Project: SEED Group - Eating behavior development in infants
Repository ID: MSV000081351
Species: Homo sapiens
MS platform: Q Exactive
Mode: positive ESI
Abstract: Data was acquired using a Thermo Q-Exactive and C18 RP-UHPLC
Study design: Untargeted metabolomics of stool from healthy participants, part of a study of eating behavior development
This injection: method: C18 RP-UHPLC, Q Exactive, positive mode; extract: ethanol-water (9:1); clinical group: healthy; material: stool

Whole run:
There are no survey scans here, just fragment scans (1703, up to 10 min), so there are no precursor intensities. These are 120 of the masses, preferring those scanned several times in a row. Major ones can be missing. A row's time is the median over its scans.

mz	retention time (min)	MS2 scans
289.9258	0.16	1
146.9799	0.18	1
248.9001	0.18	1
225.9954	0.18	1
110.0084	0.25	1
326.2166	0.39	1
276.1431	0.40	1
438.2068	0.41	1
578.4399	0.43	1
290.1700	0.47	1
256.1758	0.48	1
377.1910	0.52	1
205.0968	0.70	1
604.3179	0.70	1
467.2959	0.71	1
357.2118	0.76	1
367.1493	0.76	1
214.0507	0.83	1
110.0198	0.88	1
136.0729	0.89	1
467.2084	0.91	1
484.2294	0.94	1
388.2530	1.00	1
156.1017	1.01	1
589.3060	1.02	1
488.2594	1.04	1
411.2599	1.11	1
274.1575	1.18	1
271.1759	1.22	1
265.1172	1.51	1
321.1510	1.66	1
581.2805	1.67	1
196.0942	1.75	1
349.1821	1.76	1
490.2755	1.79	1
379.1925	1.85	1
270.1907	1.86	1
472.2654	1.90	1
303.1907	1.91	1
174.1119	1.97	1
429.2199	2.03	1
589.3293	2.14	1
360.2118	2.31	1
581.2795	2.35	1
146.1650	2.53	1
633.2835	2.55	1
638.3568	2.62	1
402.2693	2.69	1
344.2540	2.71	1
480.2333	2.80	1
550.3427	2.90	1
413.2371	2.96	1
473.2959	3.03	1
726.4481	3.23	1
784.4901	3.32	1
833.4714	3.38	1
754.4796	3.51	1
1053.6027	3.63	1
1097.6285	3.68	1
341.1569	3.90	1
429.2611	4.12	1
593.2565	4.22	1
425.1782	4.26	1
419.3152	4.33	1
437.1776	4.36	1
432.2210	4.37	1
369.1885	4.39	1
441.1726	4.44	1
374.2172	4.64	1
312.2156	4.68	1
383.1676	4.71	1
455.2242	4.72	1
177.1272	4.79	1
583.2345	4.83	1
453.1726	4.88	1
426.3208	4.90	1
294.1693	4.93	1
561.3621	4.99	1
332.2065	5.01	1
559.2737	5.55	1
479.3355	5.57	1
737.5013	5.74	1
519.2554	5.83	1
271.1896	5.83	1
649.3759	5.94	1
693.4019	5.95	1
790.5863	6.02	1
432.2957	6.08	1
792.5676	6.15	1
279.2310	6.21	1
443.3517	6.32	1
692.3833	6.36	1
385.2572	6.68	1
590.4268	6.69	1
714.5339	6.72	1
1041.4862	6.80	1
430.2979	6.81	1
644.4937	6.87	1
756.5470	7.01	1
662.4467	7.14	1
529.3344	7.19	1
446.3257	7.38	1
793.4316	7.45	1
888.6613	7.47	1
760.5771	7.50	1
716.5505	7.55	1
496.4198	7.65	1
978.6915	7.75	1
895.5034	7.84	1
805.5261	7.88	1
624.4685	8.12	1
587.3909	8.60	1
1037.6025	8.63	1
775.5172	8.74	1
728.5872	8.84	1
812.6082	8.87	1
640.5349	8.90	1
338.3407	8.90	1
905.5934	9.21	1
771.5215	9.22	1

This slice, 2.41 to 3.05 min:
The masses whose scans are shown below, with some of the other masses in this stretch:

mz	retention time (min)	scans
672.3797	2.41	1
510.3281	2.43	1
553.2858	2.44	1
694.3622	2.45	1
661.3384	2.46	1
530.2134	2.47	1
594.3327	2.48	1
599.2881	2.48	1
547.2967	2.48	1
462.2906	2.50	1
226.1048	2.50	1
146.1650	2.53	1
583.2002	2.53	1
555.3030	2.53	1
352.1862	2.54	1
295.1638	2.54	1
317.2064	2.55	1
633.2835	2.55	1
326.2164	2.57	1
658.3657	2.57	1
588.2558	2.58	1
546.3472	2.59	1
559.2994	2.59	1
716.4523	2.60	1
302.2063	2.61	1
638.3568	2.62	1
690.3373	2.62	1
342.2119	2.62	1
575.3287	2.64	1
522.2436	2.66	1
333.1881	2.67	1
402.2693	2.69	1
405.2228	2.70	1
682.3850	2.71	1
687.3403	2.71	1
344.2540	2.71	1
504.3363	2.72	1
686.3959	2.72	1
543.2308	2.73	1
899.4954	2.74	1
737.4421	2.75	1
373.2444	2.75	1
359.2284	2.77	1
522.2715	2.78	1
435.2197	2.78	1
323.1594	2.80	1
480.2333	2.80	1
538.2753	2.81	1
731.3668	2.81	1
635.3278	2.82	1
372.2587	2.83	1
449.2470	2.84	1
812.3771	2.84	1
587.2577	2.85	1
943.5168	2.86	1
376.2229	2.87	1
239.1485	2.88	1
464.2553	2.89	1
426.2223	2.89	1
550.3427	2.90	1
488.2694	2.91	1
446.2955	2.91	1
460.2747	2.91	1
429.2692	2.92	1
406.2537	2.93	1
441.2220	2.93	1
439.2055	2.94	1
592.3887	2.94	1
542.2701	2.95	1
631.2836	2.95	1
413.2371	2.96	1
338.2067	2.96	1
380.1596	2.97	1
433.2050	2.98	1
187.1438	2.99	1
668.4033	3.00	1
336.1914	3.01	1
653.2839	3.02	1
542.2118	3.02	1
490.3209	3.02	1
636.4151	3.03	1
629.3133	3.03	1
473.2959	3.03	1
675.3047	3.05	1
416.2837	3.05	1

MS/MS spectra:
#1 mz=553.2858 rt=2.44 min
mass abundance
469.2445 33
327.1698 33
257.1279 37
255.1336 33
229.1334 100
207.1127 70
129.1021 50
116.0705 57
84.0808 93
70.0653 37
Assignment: Likely formula C26H40N4O9 ([M+H]+, ion C26H41N4O9+). Class: Carboxylic acids and derivatives.
Peaks:
70.0653 = C4H8N+
84.0808 = C5H10N+
116.0705 = C5H10NO2+
129.1021 = C6H13N2O+
207.1127 = C11H15N2O2+
229.1334 = C14H17N2O+
255.1336 = C12H19N2O4+
257.1279 = C15H17N2O2+
327.1698 = C19H23N2O3+
Candidates for C26H40N4O9 [M+H]+, with the chance of each:
0.13 NCCCCC(NCC(=O)C(O)C(O)C(O)CO)C(=O)NC(Cc1ccccc1)C(=O)N1CCCC1C(=O)O (in silico)
0.03 NC(CCCCNCC(=O)C(O)C(O)C(O)CO)C(=O)NC(Cc1ccccc1)C(=O)N1CCCC1C(=O)O (in silico)
0.84 other

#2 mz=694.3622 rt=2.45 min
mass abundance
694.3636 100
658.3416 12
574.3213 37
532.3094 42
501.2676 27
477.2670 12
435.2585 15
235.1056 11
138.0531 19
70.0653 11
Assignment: Likely formula C31H53N5O11 ([M+Na]+, ion C31H53N5NaO11+).
Peaks:
70.0653 = C4H8N+
138.0531 = C5H9NNaO2+
235.1056 = C10H16N2NaO3+
694.3636 = precursor

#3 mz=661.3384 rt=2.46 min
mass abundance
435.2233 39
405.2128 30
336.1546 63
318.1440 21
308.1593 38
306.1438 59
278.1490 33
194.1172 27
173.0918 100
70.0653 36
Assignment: Low-mass fragments fit 173.0918 C7H13N2O3+, 70.0653 C4H8N+.

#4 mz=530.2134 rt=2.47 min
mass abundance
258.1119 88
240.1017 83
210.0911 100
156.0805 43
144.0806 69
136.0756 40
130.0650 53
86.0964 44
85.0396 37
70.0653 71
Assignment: Likely formula C26H31N3O9 ([M+H]+, ion C26H32N3O9+).
Peaks:
70.0653 = C4H8N+
85.0396 = C3H5N2O+
86.0964 = C5H12N+
130.0650 = C9H8N+
136.0756 = C8H10NO+
144.0806 = C10H10N+
156.0805 = C11H10N+
210.0911 = C14H12NO+
240.1017 = C15H14NO2+
258.1119 = C15H16NO3+
Candidates for C26H31N3O9 [M+H]+, with the chance of each:
0.06 NC(Cc1cn(C2OC(CO)C(O)C(O)C2O)c2ccccc12)C(=O)NC(Cc1ccc(O)cc1)C(=O)O (in silico)
0.05 NC(Cc1c(C2OC(CO)C(O)C(O)C2O)[nH]c2ccccc12)C(=O)NC(Cc1ccc(O)cc1)C(=O)O (in silico)
0.89 other

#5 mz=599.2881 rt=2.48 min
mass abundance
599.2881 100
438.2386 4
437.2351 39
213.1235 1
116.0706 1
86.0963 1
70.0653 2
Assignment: Likely formula C24H48O15 ([M+Na]+, ion C24H48NaO15+). Class: Organooxygen compounds. Another ion of the same compound would help confirm this.
Peaks:
437.2351 = C18H38NaO10+
599.2881 = precursor

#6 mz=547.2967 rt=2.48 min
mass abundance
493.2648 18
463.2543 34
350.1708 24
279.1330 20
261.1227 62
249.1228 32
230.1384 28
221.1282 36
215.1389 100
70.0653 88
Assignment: Neutral losses: 3 H2O to 493.2648. Low-mass fragments fit 70.0653 C4H8N+.

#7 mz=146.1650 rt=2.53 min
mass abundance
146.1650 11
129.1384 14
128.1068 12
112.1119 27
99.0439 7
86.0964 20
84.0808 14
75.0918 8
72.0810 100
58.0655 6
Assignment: Likely spermidine, NCCCCNCCCN (C7H19N3, [M+H]+). This scan alone may not settle the call.
Peaks:
58.0655 = C3H8N+ (loss of C4H12N2)
72.0810 = C4H10N+ from *CCCCN
75.0918 = C3H11N2+ (loss of C4H9N)
86.0964 = C5H12N+ (loss of C2H8N2)
129.1384 = C7H17N2+ (loss of NH3)
146.1650 = precursor
Candidates for C7H19N3 [M+H]+, with the chance of each:
0.88 spermidine, NCCCCNCCCN
0.12 other

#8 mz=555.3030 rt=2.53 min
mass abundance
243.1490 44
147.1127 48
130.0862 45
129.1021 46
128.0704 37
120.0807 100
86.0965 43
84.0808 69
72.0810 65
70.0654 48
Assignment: Low-mass fragments fit 147.1127 C6H15N2O2+, 120.0807 C8H10N+, 86.0965 C5H12N+, 84.0808 C5H10N+, 72.0810 C4H10N+, 70.0654 C4H8N+.

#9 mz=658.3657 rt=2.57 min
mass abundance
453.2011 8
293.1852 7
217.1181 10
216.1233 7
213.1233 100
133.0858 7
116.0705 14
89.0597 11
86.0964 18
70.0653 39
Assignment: Low-mass fragments fit 116.0705 C5H10NO2+, 89.0597 C4H9O2+, 86.0964 C5H12N+, 70.0653 C4H8N+.

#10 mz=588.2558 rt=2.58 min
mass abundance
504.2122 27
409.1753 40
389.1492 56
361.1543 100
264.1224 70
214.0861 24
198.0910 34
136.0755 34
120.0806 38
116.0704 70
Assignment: Likely formula C29H37N3O10 ([M+H]+, ion C29H38N3O10+).
Peaks:
116.0704 = C5H10NO2+
120.0806 = C8H10N+
136.0755 = C8H10NO+
198.0910 = C13H12NO+
214.0861 = C13H12NO2+
264.1224 = C14H18NO4+
361.1543 = C22H21N2O3+
409.1753 = C23H25N2O5+
504.2122 = C28H30N3O6+
Candidates for C29H37N3O10 [M+H]+, with the chance of each:
0.11 O=C(NC(Cc1ccc(O)cc1)C(=O)N1CCCC1C(=O)O)C(Cc1ccccc1)NCC(=O)C(O)C(O)C(O)CO (in silico)
0.89 other

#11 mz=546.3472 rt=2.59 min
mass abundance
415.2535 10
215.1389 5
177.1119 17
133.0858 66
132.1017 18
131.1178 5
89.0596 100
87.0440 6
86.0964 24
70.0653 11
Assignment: Best ion formula, uncertain: C24H52NO12+. This scan alone may not settle the call.
Peaks:
87.0440 = C4H7O2+
89.0596 = C4H9O2+
177.1119 = C8H17O4+
415.2535 = C18H39O10+

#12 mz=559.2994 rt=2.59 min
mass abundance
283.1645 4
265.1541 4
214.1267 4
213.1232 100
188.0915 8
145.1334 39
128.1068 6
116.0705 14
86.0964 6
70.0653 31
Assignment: Ranked ion formulas (unconfirmed): C30H43N2O8+, score 0.10. Low-mass fragments fit 116.0705 C5H10NO2+, 86.0964 C5H12N+, 70.0653 C4H8N+.

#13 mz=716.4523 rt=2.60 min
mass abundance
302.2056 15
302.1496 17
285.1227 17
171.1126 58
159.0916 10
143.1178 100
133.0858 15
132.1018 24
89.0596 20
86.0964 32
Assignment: Low-mass fragments fit 159.0916 C10H11N2+, 89.0596 C4H9O2+, 86.0964 C5H12N+.

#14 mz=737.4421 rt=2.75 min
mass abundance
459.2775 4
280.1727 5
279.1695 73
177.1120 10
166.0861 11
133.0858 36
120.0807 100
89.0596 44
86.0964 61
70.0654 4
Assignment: Low-mass fragments fit 120.0807 C8H10N+, 89.0596 C4H9O2+, 86.0964 C5H12N+.

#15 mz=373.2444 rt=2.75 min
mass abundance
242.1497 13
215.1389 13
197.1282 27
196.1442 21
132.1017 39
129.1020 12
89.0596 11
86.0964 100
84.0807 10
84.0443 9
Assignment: [M+H]+ of C17H32N4O5; a weak lead is Gln-Leu-Ile, CCC(C)C(NC(=O)C(CC(C)C)NC(=O)C(N)CCC(N)=O)C(=O)O or something close to it. Class: Carboxylic acids and derivatives.
Peaks:
84.0443 = C4H6NO+
84.0807 = C5H10N+
86.0964 = C5H12N+
129.1020 = C6H13N2O+
132.1017 = C6H14NO2+
196.1442 = C10H18N3O+
197.1282 = C10H17N2O2+
215.1389 = C10H19N2O3+
242.1497 = C11H20N3O3+

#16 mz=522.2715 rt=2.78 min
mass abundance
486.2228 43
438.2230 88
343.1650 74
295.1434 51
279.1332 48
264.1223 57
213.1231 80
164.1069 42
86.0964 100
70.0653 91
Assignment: Low-mass fragments fit 86.0964 C5H12N+, 70.0653 C4H8N+.

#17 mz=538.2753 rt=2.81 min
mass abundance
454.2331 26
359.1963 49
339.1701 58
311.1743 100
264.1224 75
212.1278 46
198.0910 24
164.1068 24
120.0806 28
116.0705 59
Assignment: Likely formula C26H39N3O9 ([M+H]+, ion C26H40N3O9+).
Peaks:
116.0705 = C5H10NO2+
120.0806 = C8H10N+
164.1068 = C10H14NO+
198.0910 = C13H12NO+
212.1278 = C11H18NO3+
264.1224 = C14H18NO4+
311.1743 = C19H23N2O2+
359.1963 = C20H27N2O4+
454.2331 = C25H32N3O5+
Candidates for C26H39N3O9 [M+H]+, with the chance of each:
0.10 CC(C)CC(NCC(=O)C(O)C(O)C(O)CO)C(=O)NC(Cc1ccccc1)C(=O)N1CCCC1C(=O)O (in silico)
0.90 other

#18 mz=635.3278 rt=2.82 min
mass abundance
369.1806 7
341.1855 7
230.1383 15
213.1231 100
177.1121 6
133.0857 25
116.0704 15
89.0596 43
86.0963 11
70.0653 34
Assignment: Likely formula C31H46N4O10 ([M+H]+, ion C31H47N4O10+).
Peaks:
70.0653 = C4H8N+
86.0963 = C5H12N+
89.0596 = C4H9O2+
116.0704 = C5H10NO2+
177.1121 = C8H17O4+
213.1231 = C10H17N2O3+
230.1383 = C11H20NO4+
341.1855 = C20H25N2O3+
369.1806 = C21H25N2O4+
Candidates for C31H46N4O10 [M+H]+, with the chance of each:
0.11 CC(C)CC(NCC(=O)C(O)C(O)C(O)CO)C(=O)NC(Cc1ccccc1)C(=O)N1CCCC1C(=O)N1CCCC1C(=O)O (in silico)
0.89 other

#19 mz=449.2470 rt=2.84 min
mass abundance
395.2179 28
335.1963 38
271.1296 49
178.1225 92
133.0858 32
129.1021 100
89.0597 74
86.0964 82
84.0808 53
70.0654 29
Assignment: Best ion formula, uncertain: C20H37N2O9+. This scan alone may not settle the call.
Peaks:
70.0654 = C4H8N+
84.0808 = C5H10N+
86.0964 = C5H12N+
89.0597 = C4H9O2+
129.1021 = C6H13N2O+
178.1225 = C11H16NO+
271.1296 = C12H19N2O5+
335.1963 = C18H27N2O4+
395.2179 = C20H31N2O6+ (loss of 3 H2O)

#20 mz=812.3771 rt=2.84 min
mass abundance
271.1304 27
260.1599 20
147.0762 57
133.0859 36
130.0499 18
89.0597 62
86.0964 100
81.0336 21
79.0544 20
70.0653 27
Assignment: Low-mass fragments fit 147.0762 C5H11N2O3+, 130.0499 C5H8NO3+, 89.0597 C4H9O2+, 86.0964 C5H12N+, 79.0544 C6H7+, 70.0653 C4H8N+.

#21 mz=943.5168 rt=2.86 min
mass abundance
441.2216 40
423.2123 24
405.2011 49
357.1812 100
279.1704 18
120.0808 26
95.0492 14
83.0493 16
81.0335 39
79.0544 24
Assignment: Low-mass fragments fit 120.0808 C8H10N+, 83.0493 C5H7O+, 79.0544 C6H7+.

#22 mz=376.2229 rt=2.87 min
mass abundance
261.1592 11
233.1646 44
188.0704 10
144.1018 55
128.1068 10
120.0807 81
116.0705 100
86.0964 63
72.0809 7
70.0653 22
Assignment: [M+H]+ of C20H29N3O4; a weak lead is Ile-Phe-Pro, CCC(C)C(N)C(=O)NC(Cc1ccccc1)C(=O)N1CCCC1C(=O)O or something close to it.
Peaks:
70.0653 = C4H8N+
72.0809 = C4H10N+
86.0964 = C5H12N+
116.0705 = C5H10NO2+
120.0807 = C8H10N+
128.1068 = C7H14NO+
144.1018 = C7H14NO2+
188.0704 = C11H10NO2+
233.1646 = C14H21N2O+
261.1592 = C15H21N2O2+

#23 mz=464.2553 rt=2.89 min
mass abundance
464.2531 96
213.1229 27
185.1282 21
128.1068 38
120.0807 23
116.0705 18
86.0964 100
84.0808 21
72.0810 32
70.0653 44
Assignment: Low-mass fragments fit 120.0807 C8H10N+, 116.0705 C5H10NO2+, 86.0964 C5H12N+, 84.0808 C5H10N+, 72.0810 C4H10N+, 70.0653 C4H8N+.

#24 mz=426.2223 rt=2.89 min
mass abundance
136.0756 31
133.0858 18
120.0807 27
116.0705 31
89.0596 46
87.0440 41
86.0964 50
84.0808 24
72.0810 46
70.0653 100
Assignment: Ranked ion formulas (unconfirmed): C20H32N3O7+, score 0.23. Low-mass fragments fit 120.0807 C8H10N+, 116.0705 C5H10NO2+, 89.0596 C4H9O2+, 87.0440 C4H7O2+, 86.0964 C5H12N+, 84.0808 C5H10N+, 72.0810 C4H10N+, 70.0653 C4H8N+.

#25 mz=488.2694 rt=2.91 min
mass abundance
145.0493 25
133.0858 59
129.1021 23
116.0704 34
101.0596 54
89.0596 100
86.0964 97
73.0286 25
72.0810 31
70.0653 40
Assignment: Best ion formula, uncertain: C20H42NO12+. This scan alone may not settle the call.
Peaks:
73.0286 = C3H5O2+
89.0596 = C4H9O2+
101.0596 = C5H9O2+
145.0493 = C6H9O4+

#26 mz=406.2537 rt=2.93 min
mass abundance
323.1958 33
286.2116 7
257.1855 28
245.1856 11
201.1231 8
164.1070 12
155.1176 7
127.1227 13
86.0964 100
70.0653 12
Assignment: Best ion formula, uncertain: C18H36N3O7+.
Peaks:
70.0653 = C4H8N+
86.0964 = C5H12N+
127.1227 = C7H15N2+
155.1176 = C8H15N2O+
164.1070 = C10H14NO+
201.1231 = C9H17N2O3+
245.1856 = C12H25N2O3+
257.1855 = C13H25N2O3+
286.2116 = C14H28N3O3+
323.1958 = C17H27N2O4+

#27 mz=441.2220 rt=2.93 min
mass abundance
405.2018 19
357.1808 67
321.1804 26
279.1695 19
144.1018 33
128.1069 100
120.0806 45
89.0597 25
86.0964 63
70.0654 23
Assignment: Best ion formula, uncertain: C21H33N2O8+.
Peaks:
70.0654 = C4H8N+
86.0964 = C5H12N+
89.0597 = C4H9O2+
120.0806 = C8H10N+
128.1069 = C7H14NO+
144.1018 = C7H14NO2+
279.1695 = C15H23N2O3+
321.1804 = C17H25N2O4+
357.1808 = C20H25N2O4+
405.2018 = C21H29N2O6+ (loss of 2 H2O)

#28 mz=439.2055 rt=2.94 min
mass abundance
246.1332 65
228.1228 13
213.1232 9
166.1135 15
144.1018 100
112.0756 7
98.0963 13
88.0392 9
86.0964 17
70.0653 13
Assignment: Likely formula C21H30N2O8 ([M+H]+, ion C21H31N2O8+).
Peaks:
70.0653 = C4H8N+
86.0964 = C5H12N+
88.0392 = C3H6NO2+
98.0963 = C6H12N+
112.0756 = C6H10NO+
144.1018 = C7H14NO2+
213.1232 = C10H17N2O3+
228.1228 = C11H18NO4+
246.1332 = C11H20NO5+

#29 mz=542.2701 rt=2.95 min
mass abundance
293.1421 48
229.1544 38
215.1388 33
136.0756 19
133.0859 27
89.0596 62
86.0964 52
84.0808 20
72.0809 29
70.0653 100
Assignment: Likely formula C25H39N3O10 ([M+H]+, ion C25H40N3O10+). This scan alone may not settle the call.
Peaks:
70.0653 = C4H8N+
72.0809 = C4H10N+
84.0808 = C5H10N+
86.0964 = C5H12N+
89.0596 = C4H9O2+
136.0756 = C8H10NO+
215.1388 = C10H19N2O3+
229.1544 = C11H21N2O3+
293.1421 = C19H19NO2+•
Candidates for C25H39N3O10 [M+H]+, with the chance of each:
0.12 CC(C)C(NC(=O)C(Cc1ccc(O)cc1)NC(=O)C(NC1OC(CO)C(O)C(O)C1O)C(C)C)C(=O)O (in silico)
0.88 other

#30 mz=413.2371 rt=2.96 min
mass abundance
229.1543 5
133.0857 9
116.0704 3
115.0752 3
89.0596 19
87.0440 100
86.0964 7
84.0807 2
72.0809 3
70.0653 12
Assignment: Low-mass fragments fit 89.0596 C4H9O2+, 87.0440 C4H7O2+, 86.0964 C5H12N+, 70.0653 C4H8N+.

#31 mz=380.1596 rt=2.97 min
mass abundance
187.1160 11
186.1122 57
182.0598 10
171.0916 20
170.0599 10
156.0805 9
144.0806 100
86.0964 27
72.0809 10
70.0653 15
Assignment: Best ion formula, uncertain: C21H22N3O4+.
Peaks:
70.0653 = C4H8N+
72.0809 = C4H10N+
86.0964 = C5H12N+
144.0806 = C10H10N+
156.0805 = C11H10N+
170.0599 = C11H8NO+
171.0916 = C11H11N2+
182.0598 = C12H8NO+
186.1122 = C9H16NO3+

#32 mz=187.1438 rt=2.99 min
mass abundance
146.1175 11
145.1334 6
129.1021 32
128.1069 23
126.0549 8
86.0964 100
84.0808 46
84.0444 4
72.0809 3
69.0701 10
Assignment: Likely formula C9H18N2O2 ([M+H]+, ion C9H19N2O2+).
Peaks:
69.0701 = C5H9+
84.0444 = C4H6NO+
84.0808 = C5H10N+
86.0964 = C5H12N+
128.1069 = C7H14NO+ (loss of C2H5NO)
129.1021 = C6H13N2O+ (loss of C3H6O)
145.1334 = C7H17N2O+ (loss of C2H2O)
146.1175 = C7H16NO2+ (loss of C2H3N)

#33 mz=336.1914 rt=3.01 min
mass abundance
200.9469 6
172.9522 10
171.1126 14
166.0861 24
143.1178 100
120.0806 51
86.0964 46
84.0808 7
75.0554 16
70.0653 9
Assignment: [M+H]+ of C17H25N3O4; a weak lead is Gly-Leu-Phe, CC(C)CC(NC(=O)CN)C(=O)NC(Cc1ccccc1)C(=O)O or something close to it.
Peaks:
70.0653 = C4H8N+
75.0554 = C2H7N2O+
84.0808 = C5H10N+
86.0964 = C5H12N+
120.0806 = C8H10N+
143.1178 = C7H15N2O+
166.0861 = C9H12NO2+
171.1126 = C8H15N2O2+
Candidates for C17H25N3O4 [M+H]+, with the chance of each:
0.29 Gly-Leu-Phe, CC(C)CC(NC(=O)CN)C(=O)NC(Cc1ccccc1)C(=O)O
0.05 Gly-Phe-Leu, CC(C)CC(NC(=O)C(Cc1ccccc1)NC(=O)CN)C(=O)O
0.05 Gly-Phe-Ile, CCC(C)C(NC(=O)C(Cc1ccccc1)NC(=O)CN)C(=O)O
0.05 Gly-Ile-Phe, CCC(C)C(NC(=O)CN)C(=O)NC(Cc1ccccc1)C(=O)O
0.56 other

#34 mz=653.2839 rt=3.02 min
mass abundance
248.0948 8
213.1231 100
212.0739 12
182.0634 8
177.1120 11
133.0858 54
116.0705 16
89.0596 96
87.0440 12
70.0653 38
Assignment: Likely formula C30H44N4O10S ([M+H]+, ion C30H45N4O10S+).
Peaks:
70.0653 = C4H8N+
87.0440 = C4H7O2+
89.0596 = C4H9O2+
116.0705 = C5H10NO2+
177.1120 = C8H17O4+
182.0634 = C9H12NOS+
212.0739 = C10H14NO2S+
213.1231 = C10H17N2O3+
248.0948 = C10H18NO4S+
Candidates for C30H44N4O10S [M+H]+, with the chance of each:
0.22 CSCCC(NCC(=O)C(O)C(O)C(O)CO)C(=O)NC(Cc1ccccc1)C(=O)N1CCCC1C(=O)N1CCCC1C(=O)O (in silico)
0.78 other

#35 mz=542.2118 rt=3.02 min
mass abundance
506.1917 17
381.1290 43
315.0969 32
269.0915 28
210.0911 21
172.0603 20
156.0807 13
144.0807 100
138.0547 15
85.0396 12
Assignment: Best ion formula, uncertain: C27H32N3O9+.
Peaks:
85.0396 = C3H5N2O+
138.0547 = C7H8NO2+
144.0807 = C10H10N+
156.0807 = C11H10N+
172.0603 = C7H10NO4+
210.0911 = C14H12NO+
269.0915 = C15H13N2O3+
315.0969 = C16H15N2O5+
381.1290 = C17H21N2O8+
506.1917 = C27H28N3O7+ (loss of 2 H2O)

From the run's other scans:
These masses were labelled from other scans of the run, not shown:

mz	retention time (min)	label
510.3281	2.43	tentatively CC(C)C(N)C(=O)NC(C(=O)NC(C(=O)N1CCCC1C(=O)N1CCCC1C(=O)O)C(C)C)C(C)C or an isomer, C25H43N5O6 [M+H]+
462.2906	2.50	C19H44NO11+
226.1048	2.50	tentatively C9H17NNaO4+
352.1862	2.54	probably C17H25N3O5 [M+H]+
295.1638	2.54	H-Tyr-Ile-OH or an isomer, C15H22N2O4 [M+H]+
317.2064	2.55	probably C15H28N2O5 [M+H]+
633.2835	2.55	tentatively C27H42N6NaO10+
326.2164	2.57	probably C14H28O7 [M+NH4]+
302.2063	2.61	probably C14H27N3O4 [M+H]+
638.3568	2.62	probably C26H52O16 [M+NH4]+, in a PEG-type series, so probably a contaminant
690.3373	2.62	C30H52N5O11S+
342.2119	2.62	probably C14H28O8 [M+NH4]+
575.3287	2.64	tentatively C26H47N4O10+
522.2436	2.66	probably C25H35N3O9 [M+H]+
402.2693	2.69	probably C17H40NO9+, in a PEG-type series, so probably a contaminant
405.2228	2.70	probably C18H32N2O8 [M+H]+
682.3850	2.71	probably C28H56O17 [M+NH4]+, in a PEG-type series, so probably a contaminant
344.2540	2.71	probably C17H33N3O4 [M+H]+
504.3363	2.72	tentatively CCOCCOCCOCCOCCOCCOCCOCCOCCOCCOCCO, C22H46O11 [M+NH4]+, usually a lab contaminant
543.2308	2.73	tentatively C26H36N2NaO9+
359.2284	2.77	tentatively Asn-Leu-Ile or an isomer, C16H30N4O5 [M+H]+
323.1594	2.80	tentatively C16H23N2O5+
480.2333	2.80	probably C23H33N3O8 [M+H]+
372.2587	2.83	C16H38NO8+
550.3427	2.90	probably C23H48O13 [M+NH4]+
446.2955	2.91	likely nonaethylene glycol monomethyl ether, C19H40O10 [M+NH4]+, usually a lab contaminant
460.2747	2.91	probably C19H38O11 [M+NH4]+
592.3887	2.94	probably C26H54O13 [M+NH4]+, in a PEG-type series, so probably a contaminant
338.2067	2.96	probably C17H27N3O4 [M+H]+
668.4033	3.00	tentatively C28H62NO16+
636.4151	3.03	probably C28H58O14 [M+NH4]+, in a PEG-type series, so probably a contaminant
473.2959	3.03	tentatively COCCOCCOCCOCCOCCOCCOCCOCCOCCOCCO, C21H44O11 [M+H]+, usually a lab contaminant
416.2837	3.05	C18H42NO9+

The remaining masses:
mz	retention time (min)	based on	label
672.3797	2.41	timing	probably [M+H]+ of the molecule that gives 694.3622 (C31H53N5O11)
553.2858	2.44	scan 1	probably C26H40N4O9 [M+H]+
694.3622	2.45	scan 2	probably C31H53N5O11 [M+Na]+
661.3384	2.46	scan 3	unassigned
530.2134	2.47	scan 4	probably C26H31N3O9 [M+H]+
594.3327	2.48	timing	probably [M+NH4]+ of the molecule that gives 599.2881 (C24H48O15)
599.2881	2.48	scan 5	probably C24H48O15 [M+Na]+
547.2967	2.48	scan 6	unassigned
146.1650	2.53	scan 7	likely spermidine, C7H19N3 [M+H]+
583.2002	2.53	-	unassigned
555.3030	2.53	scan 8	unassigned
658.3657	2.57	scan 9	unassigned
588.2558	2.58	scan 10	probably C29H37N3O10 [M+H]+
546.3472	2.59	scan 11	tentatively C24H52NO12+
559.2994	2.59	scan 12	unassigned
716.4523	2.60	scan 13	unassigned
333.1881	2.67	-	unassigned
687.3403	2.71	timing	probably [M+Na]+ of the molecule that gives 682.3850 (C28H56O17), in a PEG-type series, so probably a contaminant
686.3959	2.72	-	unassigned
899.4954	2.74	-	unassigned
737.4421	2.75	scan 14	unassigned
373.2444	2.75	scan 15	tentatively Gln-Leu-Ile or an isomer, C17H32N4O5 [M+H]+
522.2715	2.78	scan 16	unassigned
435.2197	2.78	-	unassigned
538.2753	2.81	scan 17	probably C26H39N3O9 [M+H]+
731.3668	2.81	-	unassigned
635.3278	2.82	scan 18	probably C31H46N4O10 [M+H]+
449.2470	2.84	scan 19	tentatively C20H37N2O9+
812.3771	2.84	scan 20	unassigned
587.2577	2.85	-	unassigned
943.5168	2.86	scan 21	unassigned
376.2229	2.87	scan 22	tentatively Ile-Phe-Pro or an isomer, C20H29N3O4 [M+H]+
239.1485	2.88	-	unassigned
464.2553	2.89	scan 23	unassigned
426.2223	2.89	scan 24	unassigned
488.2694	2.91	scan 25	tentatively C20H42NO12+
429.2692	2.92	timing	probably [M+H]+ of the molecule that gives 446.2955 (likely nonaethylene glycol monomethyl ether), usually a lab contaminant
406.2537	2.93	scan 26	tentatively C18H36N3O7+
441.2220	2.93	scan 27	tentatively C21H33N2O8+
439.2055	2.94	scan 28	probably C21H30N2O8 [M+H]+
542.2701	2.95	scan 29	probably C25H39N3O10 [M+H]+
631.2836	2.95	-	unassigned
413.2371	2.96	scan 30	unassigned
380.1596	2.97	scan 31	tentatively C21H22N3O4+
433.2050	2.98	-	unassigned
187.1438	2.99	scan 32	probably C9H18N2O2 [M+H]+
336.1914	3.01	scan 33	tentatively Gly-Leu-Phe or an isomer, C17H25N3O4 [M+H]+
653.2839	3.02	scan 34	probably C30H44N4O10S [M+H]+
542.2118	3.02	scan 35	tentatively C27H32N3O9+
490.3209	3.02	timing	probably [M+NH4]+ of the molecule that gives 473.2959 (tentatively COCCOCCOCCOCCOCCOCCOCCOCCOCCOCCO), usually a lab contaminant
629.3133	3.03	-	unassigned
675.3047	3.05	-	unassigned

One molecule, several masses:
- At 2.45 min, 2 masses probably come from one molecule, C31H53N5O11: 694.3622 [M+Na]+ and 672.3797 [M+H]+.
- At 2.48 min, 2 masses probably come from one molecule, C24H48O15: 599.2881 [M+Na]+ and 594.3327 [M+NH4]+.
- At 2.71 min, 2 masses probably come from one molecule, C28H56O17, in a PEG-type series, so probably a contaminant: 682.3850 [M+NH4]+ and 687.3403 [M+Na]+.
- At 2.91 min, 2 masses probably come from one molecule, likely nonaethylene glycol monomethyl ether (C19H40O10), usually a lab contaminant: 446.2955 [M+NH4]+ and 429.2692 [M+H]+.
- At 3.03 min, 2 masses probably come from one molecule, tentatively COCCOCCOCCOCCOCCOCCOCCOCCOCCOCCO (C21H44O11), usually a lab contaminant: 473.2959 [M+H]+ and 490.3209 [M+NH4]+.